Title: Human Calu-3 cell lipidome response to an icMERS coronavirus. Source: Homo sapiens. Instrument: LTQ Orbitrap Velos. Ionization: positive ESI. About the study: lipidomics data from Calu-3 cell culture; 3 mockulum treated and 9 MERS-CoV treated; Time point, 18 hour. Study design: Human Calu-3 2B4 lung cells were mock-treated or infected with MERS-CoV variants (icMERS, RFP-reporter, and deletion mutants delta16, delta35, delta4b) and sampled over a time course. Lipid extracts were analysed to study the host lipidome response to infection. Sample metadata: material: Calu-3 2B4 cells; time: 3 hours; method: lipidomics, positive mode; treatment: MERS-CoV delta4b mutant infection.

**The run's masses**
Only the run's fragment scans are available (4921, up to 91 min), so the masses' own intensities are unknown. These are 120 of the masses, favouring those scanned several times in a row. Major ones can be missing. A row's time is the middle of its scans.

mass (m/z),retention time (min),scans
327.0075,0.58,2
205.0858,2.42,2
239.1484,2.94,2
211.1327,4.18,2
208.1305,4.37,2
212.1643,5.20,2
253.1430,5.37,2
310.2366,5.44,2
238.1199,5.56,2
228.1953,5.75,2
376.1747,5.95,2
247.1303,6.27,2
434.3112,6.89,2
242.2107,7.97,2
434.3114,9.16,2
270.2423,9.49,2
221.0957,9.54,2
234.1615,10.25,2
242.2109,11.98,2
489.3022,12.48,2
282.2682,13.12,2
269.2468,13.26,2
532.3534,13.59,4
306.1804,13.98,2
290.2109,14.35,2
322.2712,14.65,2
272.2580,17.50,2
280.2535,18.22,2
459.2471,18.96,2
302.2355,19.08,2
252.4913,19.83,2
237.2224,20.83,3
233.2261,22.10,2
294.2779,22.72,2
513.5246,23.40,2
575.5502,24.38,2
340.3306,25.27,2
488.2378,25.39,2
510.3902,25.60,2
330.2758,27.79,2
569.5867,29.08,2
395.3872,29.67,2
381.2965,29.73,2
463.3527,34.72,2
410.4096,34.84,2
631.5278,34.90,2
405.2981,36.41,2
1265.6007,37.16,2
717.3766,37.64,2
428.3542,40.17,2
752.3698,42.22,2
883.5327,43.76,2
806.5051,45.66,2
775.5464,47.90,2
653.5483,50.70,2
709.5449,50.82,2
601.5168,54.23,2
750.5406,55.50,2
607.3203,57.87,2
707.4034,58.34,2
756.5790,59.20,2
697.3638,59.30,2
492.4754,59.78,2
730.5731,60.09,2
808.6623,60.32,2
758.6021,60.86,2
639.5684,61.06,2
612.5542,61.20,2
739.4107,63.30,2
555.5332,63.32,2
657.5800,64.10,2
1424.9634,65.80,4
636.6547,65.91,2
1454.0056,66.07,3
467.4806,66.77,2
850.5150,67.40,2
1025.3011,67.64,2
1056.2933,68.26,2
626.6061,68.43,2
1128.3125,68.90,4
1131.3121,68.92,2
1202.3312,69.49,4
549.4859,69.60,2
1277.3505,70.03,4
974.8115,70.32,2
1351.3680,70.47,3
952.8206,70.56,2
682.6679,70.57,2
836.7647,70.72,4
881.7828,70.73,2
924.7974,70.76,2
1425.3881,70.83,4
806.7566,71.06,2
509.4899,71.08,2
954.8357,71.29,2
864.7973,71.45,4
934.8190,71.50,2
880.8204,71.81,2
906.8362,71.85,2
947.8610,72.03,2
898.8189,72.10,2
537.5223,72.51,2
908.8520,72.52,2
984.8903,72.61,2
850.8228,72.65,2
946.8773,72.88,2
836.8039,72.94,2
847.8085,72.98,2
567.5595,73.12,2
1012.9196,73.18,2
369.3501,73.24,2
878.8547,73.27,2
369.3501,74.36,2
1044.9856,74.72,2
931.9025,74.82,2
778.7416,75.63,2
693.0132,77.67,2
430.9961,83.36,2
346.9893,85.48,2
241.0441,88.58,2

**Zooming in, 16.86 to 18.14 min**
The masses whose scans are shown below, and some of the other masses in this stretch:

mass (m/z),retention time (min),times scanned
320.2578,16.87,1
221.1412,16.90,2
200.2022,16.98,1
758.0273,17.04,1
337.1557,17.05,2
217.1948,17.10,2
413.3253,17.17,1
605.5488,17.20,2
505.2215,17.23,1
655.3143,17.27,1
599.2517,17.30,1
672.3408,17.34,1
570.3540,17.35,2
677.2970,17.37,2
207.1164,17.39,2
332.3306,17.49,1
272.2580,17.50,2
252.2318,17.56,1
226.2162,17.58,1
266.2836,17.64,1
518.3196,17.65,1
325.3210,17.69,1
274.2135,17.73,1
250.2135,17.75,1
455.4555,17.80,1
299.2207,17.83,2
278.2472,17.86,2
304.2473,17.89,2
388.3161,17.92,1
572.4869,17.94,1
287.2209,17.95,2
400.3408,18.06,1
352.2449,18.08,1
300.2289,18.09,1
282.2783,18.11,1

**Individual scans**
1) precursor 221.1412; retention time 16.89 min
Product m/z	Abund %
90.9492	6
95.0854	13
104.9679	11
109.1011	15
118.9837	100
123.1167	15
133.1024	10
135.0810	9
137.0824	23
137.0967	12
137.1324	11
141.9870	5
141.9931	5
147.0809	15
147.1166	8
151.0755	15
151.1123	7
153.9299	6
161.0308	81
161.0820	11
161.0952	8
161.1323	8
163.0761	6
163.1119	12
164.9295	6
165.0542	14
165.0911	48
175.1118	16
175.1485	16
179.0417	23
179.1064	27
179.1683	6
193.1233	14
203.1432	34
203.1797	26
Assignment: By mass alone: 163.1119 C11H15O+, 161.1323 C12H17+, 151.1123 C10H15O+, 147.1166 C11H15+, 137.0824 C6H9N4+.

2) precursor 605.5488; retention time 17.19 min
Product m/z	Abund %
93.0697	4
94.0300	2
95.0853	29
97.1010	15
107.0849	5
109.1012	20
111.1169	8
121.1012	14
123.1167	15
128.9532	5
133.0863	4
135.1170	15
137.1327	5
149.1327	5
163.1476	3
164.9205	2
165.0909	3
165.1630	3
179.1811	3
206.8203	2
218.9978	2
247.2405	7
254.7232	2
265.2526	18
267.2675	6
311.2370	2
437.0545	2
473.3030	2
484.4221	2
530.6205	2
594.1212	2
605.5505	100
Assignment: Ion C39H73O4+, likely [M+H-H2O]+ of C39H74O5; structure open. (p = 0.92). Likely class: Glycerolipids.
Peak assignments: 93.0697 C7H9+ | 95.0853 C7H11+ | 97.1010 C7H13+ | 107.0849 C8H11+ | 109.1012 C8H13+ | 111.1169 C8H15+ | 121.1012 C9H13+ | 123.1167 C9H15+ | 135.1170 C10H15+ | 137.1327 C10H17+ | 149.1327 C11H17+ | 163.1476 C12H19+ | 165.0909 C10H13O2+ | 165.1630 C12H21+ | 265.2526 C18H33O+ | 267.2675 C18H35O+ | 311.2370 C22H31O+ | 605.5505 precursor

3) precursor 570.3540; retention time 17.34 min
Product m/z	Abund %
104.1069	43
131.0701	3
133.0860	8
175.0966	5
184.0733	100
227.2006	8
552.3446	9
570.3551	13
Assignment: lysophosphatidylcholine; LPC 22:5; C30H52NO7P; [M+H]+.
Peak assignments: 104.1069 C5H14NO+ | 175.0966 C8H15O4+ | 184.0733 C5H15NO4P+ | 227.2006 C14H27O2+ | 552.3446 C30H51NO6P+ | 570.3551 precursor

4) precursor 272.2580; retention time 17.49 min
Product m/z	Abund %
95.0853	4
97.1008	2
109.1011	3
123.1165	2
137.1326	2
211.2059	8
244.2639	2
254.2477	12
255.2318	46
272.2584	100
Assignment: Level 3: C16H33NO2 | [M+H]+ | Myristoyl Ethanolamide or isomer | CCCCCCCCCCCCCC(=O)NCCO Chain, branch and double-bond positions are not determined. (Organic nitrogen compounds > Organonitrogen compounds).
Peak assignments: 95.0853 C7H11+ | 97.1008 C7H13+ | 109.1011 C8H13+ | 123.1165 C9H15+ | 211.2059 C14H27O+ | 254.2477 C16H32NO+ | 255.2318 C16H31O2+ | 272.2584 precursor

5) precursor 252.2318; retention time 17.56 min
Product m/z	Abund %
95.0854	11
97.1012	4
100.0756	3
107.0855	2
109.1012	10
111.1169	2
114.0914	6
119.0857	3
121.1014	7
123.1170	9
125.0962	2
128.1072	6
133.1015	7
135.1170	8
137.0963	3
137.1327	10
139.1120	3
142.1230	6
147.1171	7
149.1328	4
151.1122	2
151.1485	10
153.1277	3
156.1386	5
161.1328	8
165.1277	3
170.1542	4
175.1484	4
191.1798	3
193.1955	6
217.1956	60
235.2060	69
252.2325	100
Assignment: The ion is C16H30NO+. (p = 0.98). Likely class: Fatty Acyls.
Peak assignments: 95.0854 C7H11+ | 97.1012 C7H13+ | 100.0756 C5H10NO+ | 109.1012 C8H13+ | 114.0914 C6H12NO+ | 119.0857 C9H11+ | 121.1014 C9H13+ | 123.1170 C9H15+ | 128.1072 C7H14NO+ | 133.1015 C10H13+ | 135.1170 C10H15+ | 137.1327 C10H17+ | 139.1120 C9H15O+ | 142.1230 C8H16NO+ | 149.1328 C11H17+ | 151.1485 C11H19+ | 153.1277 C10H17O+ | 156.1386 C9H18NO+ | 170.1542 C10H20NO+ | 175.1484 C13H19+ | 191.1798 C14H23+ | 193.1955 C14H25+ | 217.1956 C16H25+ | 235.2060 C16H27O+ | 252.2325 precursor

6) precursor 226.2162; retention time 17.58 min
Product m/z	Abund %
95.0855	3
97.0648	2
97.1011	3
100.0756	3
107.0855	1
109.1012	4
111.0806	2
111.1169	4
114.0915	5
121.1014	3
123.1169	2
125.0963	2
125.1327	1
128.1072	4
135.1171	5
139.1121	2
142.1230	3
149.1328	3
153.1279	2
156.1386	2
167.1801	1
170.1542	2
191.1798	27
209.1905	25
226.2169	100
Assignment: The ion is C14H28NO+. (p = 0.92). Likely class: Fatty Acyls.
Peak assignments: 95.0855 C7H11+ | 97.0648 C6H9O+ | 97.1011 C7H13+ | 100.0756 C5H10NO+ | 107.0855 C8H11+ | 109.1012 C8H13+ | 111.0806 C7H11O+ | 111.1169 C8H15+ | 114.0915 C6H12NO+ | 121.1014 C9H13+ | 123.1169 C9H15+ | 125.0963 C8H13O+ | 128.1072 C7H14NO+ | 139.1121 C9H15O+ | 142.1230 C8H16NO+ | 149.1328 C11H17+ | 153.1279 C10H17O+ | 156.1386 C9H18NO+ | 170.1542 C10H20NO+ | 191.1798 C14H23+ | 209.1905 C14H25O+ | 226.2169 precursor

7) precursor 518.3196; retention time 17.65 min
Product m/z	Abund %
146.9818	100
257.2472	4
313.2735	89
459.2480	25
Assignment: Tentatively the lipid LPC 16:0 (C24H50NO7P, [M+Na]+). (p = 0.64).
Peak assignments: 146.9818 C2H5NaO4P+ | 257.2472 C16H33O2+ | 313.2735 C19H37O3+ | 459.2480 C21H41NaO7P+

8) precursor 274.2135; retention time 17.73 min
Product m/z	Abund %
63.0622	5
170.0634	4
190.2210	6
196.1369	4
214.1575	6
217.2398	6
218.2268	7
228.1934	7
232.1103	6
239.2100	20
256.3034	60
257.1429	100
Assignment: The ion is C16H29NNaO+. Another ion of the same compound would help confirm this. Much of the strong signal is not assigned to this ion.

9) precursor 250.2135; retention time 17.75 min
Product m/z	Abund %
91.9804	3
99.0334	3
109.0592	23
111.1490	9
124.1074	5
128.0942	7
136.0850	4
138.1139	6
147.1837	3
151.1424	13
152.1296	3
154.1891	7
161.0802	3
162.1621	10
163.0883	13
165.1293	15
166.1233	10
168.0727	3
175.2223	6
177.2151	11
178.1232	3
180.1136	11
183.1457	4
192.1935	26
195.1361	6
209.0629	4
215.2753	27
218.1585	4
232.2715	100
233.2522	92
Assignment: Tentative composition C14H29NNaO+. Another ion of the same compound would help confirm this. Much of the strong signal is not assigned to this ion.

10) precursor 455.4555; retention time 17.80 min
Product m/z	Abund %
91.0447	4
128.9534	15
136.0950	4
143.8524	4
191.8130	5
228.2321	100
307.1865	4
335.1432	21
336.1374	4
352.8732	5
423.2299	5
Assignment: Tentative composition C28H59N2O2+. This scan alone may not settle the call. (p = 0.80).
Peak assignments: 228.2321 C14H30NO+

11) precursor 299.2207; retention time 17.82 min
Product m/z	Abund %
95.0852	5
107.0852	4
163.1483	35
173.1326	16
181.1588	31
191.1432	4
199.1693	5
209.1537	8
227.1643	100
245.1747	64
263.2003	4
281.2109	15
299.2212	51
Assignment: Ion C17H31O4+, likely [M+H]+ of C17H30O4; structure open. (p = 0.82).
Structure candidates for C17H30O4 [M+H]+, most likely first: 0.29 1,6-dioxacyclononadecane-7,19-dione, O=C1CCCCCCCCCCCC(=O)OCCCCO1 | 0.20 3-methyl-1,5-dioxacyclooctadecane-6,18-dione, CC1COC(=O)CCCCCCCCCCCC(=O)OC1 | 0.51 other
Peak assignments: 95.0852 C7H11+ | 107.0852 C8H11+ | 163.1483 C12H19+ | 181.1588 C12H21O+ | 199.1693 C12H23O2+ | 209.1537 C13H21O2+ | 227.1643 C13H23O3+ | 245.1747 C13H25O4+ | 281.2109 C17H29O3+ | 299.2212 precursor

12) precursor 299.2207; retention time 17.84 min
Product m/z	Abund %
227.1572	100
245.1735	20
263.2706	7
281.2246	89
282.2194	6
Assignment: The ion is C17H31O4+. This scan alone may not settle the call. Much of the strong signal is not assigned to this ion.

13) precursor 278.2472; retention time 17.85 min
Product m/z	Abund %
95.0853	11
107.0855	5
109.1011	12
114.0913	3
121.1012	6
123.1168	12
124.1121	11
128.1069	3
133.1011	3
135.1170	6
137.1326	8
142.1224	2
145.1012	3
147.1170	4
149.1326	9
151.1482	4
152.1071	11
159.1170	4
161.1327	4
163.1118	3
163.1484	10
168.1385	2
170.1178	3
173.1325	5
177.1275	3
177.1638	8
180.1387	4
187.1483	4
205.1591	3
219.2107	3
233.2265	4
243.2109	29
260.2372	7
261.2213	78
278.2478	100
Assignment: Tentatively the lipid FA 18:3 amide (C18H31NO, [M+H]+). (p = 0.67).
Peak assignments: 95.0853 C7H11+ | 107.0855 C8H11+ | 109.1011 C8H13+ | 121.1012 C9H13+ | 123.1168 C9H15+ | 124.1121 C8H14N+ | 135.1170 C10H15+ | 137.1326 C10H17+ | 145.1012 C11H13+ | 147.1170 C11H15+ | 149.1326 C11H17+ | 151.1482 C11H19+ | 152.1071 C9H14NO+ | 161.1327 C12H17+ | 163.1484 C12H19+ | 177.1638 C13H21+ | 180.1387 C11H18NO+ | 233.2265 C17H29+ | 243.2109 C18H27+ | 260.2372 C18H30N+ | 261.2213 C18H29O+ | 278.2478 precursor

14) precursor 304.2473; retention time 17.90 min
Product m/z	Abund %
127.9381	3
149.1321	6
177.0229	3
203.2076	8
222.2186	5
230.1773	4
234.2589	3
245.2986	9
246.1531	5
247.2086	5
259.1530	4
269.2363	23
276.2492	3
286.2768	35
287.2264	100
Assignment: Tentative composition C16H34NO4+. Much of the strong signal is not assigned to this ion.

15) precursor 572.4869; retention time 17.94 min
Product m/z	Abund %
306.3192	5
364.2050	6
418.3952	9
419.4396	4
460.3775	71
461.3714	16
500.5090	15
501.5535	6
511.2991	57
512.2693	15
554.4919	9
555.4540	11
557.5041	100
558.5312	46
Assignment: Tentative composition C33H66NO6+. This scan alone may not settle the call. Much of the strong signal is not assigned to this ion.

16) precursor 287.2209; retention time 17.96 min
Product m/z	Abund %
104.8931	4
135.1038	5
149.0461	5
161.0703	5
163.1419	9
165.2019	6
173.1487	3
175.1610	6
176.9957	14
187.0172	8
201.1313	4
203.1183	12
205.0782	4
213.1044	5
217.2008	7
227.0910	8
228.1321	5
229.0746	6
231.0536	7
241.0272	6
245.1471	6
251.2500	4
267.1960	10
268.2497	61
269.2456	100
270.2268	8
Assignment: Tentative composition C16H31O4+. This scan alone may not settle the call. Much of the strong signal is not assigned to this ion.

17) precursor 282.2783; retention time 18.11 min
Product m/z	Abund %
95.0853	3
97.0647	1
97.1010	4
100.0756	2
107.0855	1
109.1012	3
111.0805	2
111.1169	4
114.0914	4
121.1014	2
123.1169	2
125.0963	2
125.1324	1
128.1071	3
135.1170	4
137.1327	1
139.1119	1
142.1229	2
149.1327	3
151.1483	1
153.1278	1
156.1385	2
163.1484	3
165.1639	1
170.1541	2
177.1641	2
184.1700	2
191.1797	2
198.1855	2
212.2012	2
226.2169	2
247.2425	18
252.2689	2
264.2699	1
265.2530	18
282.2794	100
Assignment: C18H35NO, seen as [M+H]+: FA 18:1 amide. Class: fatty acid amide.
Peak assignments: 95.0853 C7H11+ | 97.0647 C6H9O+ | 97.1010 C7H13+ | 100.0756 C5H10NO+ | 107.0855 C8H11+ | 109.1012 C8H13+ | 111.0805 C7H11O+ | 111.1169 C8H15+ | 114.0914 C6H12NO+ | 121.1014 C9H13+ | 123.1169 C9H15+ | 125.0963 C8H13O+ | 125.1324 C9H17+ | 128.1071 C7H14NO+ | 135.1170 C10H15+ | 137.1327 C10H17+ | 139.1119 C9H15O+ | 142.1229 C8H16NO+ | 149.1327 C11H17+ | 151.1483 C11H19+ | 153.1278 C10H17O+ | 156.1385 C9H18NO+ | 165.1639 C12H21+ | 170.1541 C10H20NO+ | 184.1700 C11H22NO+ | 198.1855 C12H24NO+ | 212.2012 C13H26NO+ | 226.2169 C14H28NO+ | 247.2425 C18H31+ | 265.2530 C18H33O+ | 282.2794 precursor

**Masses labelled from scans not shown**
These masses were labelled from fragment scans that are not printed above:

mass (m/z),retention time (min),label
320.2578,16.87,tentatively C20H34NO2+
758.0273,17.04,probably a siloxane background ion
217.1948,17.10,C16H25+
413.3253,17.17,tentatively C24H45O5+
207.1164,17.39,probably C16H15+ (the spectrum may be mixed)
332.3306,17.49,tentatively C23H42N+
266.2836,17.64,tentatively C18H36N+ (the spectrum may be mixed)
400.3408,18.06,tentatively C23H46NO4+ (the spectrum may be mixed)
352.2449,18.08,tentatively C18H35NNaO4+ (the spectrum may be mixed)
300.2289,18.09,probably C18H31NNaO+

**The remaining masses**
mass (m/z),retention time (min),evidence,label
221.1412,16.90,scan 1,unlabelled
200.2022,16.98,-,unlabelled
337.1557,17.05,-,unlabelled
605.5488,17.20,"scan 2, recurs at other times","probably C39H74O5 [M+H-H2O]+ (perhaps background, or a peak's tail)"
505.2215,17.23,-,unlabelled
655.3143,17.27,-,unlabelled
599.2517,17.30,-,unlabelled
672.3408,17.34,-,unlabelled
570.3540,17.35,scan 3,"LPC 22:5, C30H52NO7P [M+H]+"
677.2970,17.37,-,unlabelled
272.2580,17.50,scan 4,"tentatively Myristoyl Ethanolamide or an isomer, C16H33NO2 [M+H]+"
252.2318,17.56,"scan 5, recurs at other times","C16H30NO+ (perhaps background, or a peak's tail)"
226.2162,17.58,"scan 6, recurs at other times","C14H28NO+ (perhaps background, or a peak's tail)"
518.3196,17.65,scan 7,"tentatively LPC 16:0, C24H50NO7P [M+Na]+"
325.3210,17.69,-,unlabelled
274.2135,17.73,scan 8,probably C16H29NNaO+ (the spectrum may be mixed)
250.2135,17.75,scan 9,tentatively C14H29NNaO+ (the spectrum may be mixed)
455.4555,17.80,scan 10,tentatively C28H59N2O2+
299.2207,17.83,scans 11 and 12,probably C17H30O4 [M+H]+
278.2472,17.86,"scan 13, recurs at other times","tentatively FA 18:3 amide, C18H31NO [M+H]+ (perhaps background, or a peak's tail)"
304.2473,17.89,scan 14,tentatively C16H34NO4+ (the spectrum may be mixed)
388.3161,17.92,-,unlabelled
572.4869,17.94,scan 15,tentatively C33H66NO6+ (the spectrum may be mixed)
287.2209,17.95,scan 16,tentatively C16H31O4+ (the spectrum may be mixed)
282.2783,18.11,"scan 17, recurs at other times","putatively FA 18:1 amide, C18H35NO [M+H]+, usually a lab contaminant (perhaps background, or a peak's tail)"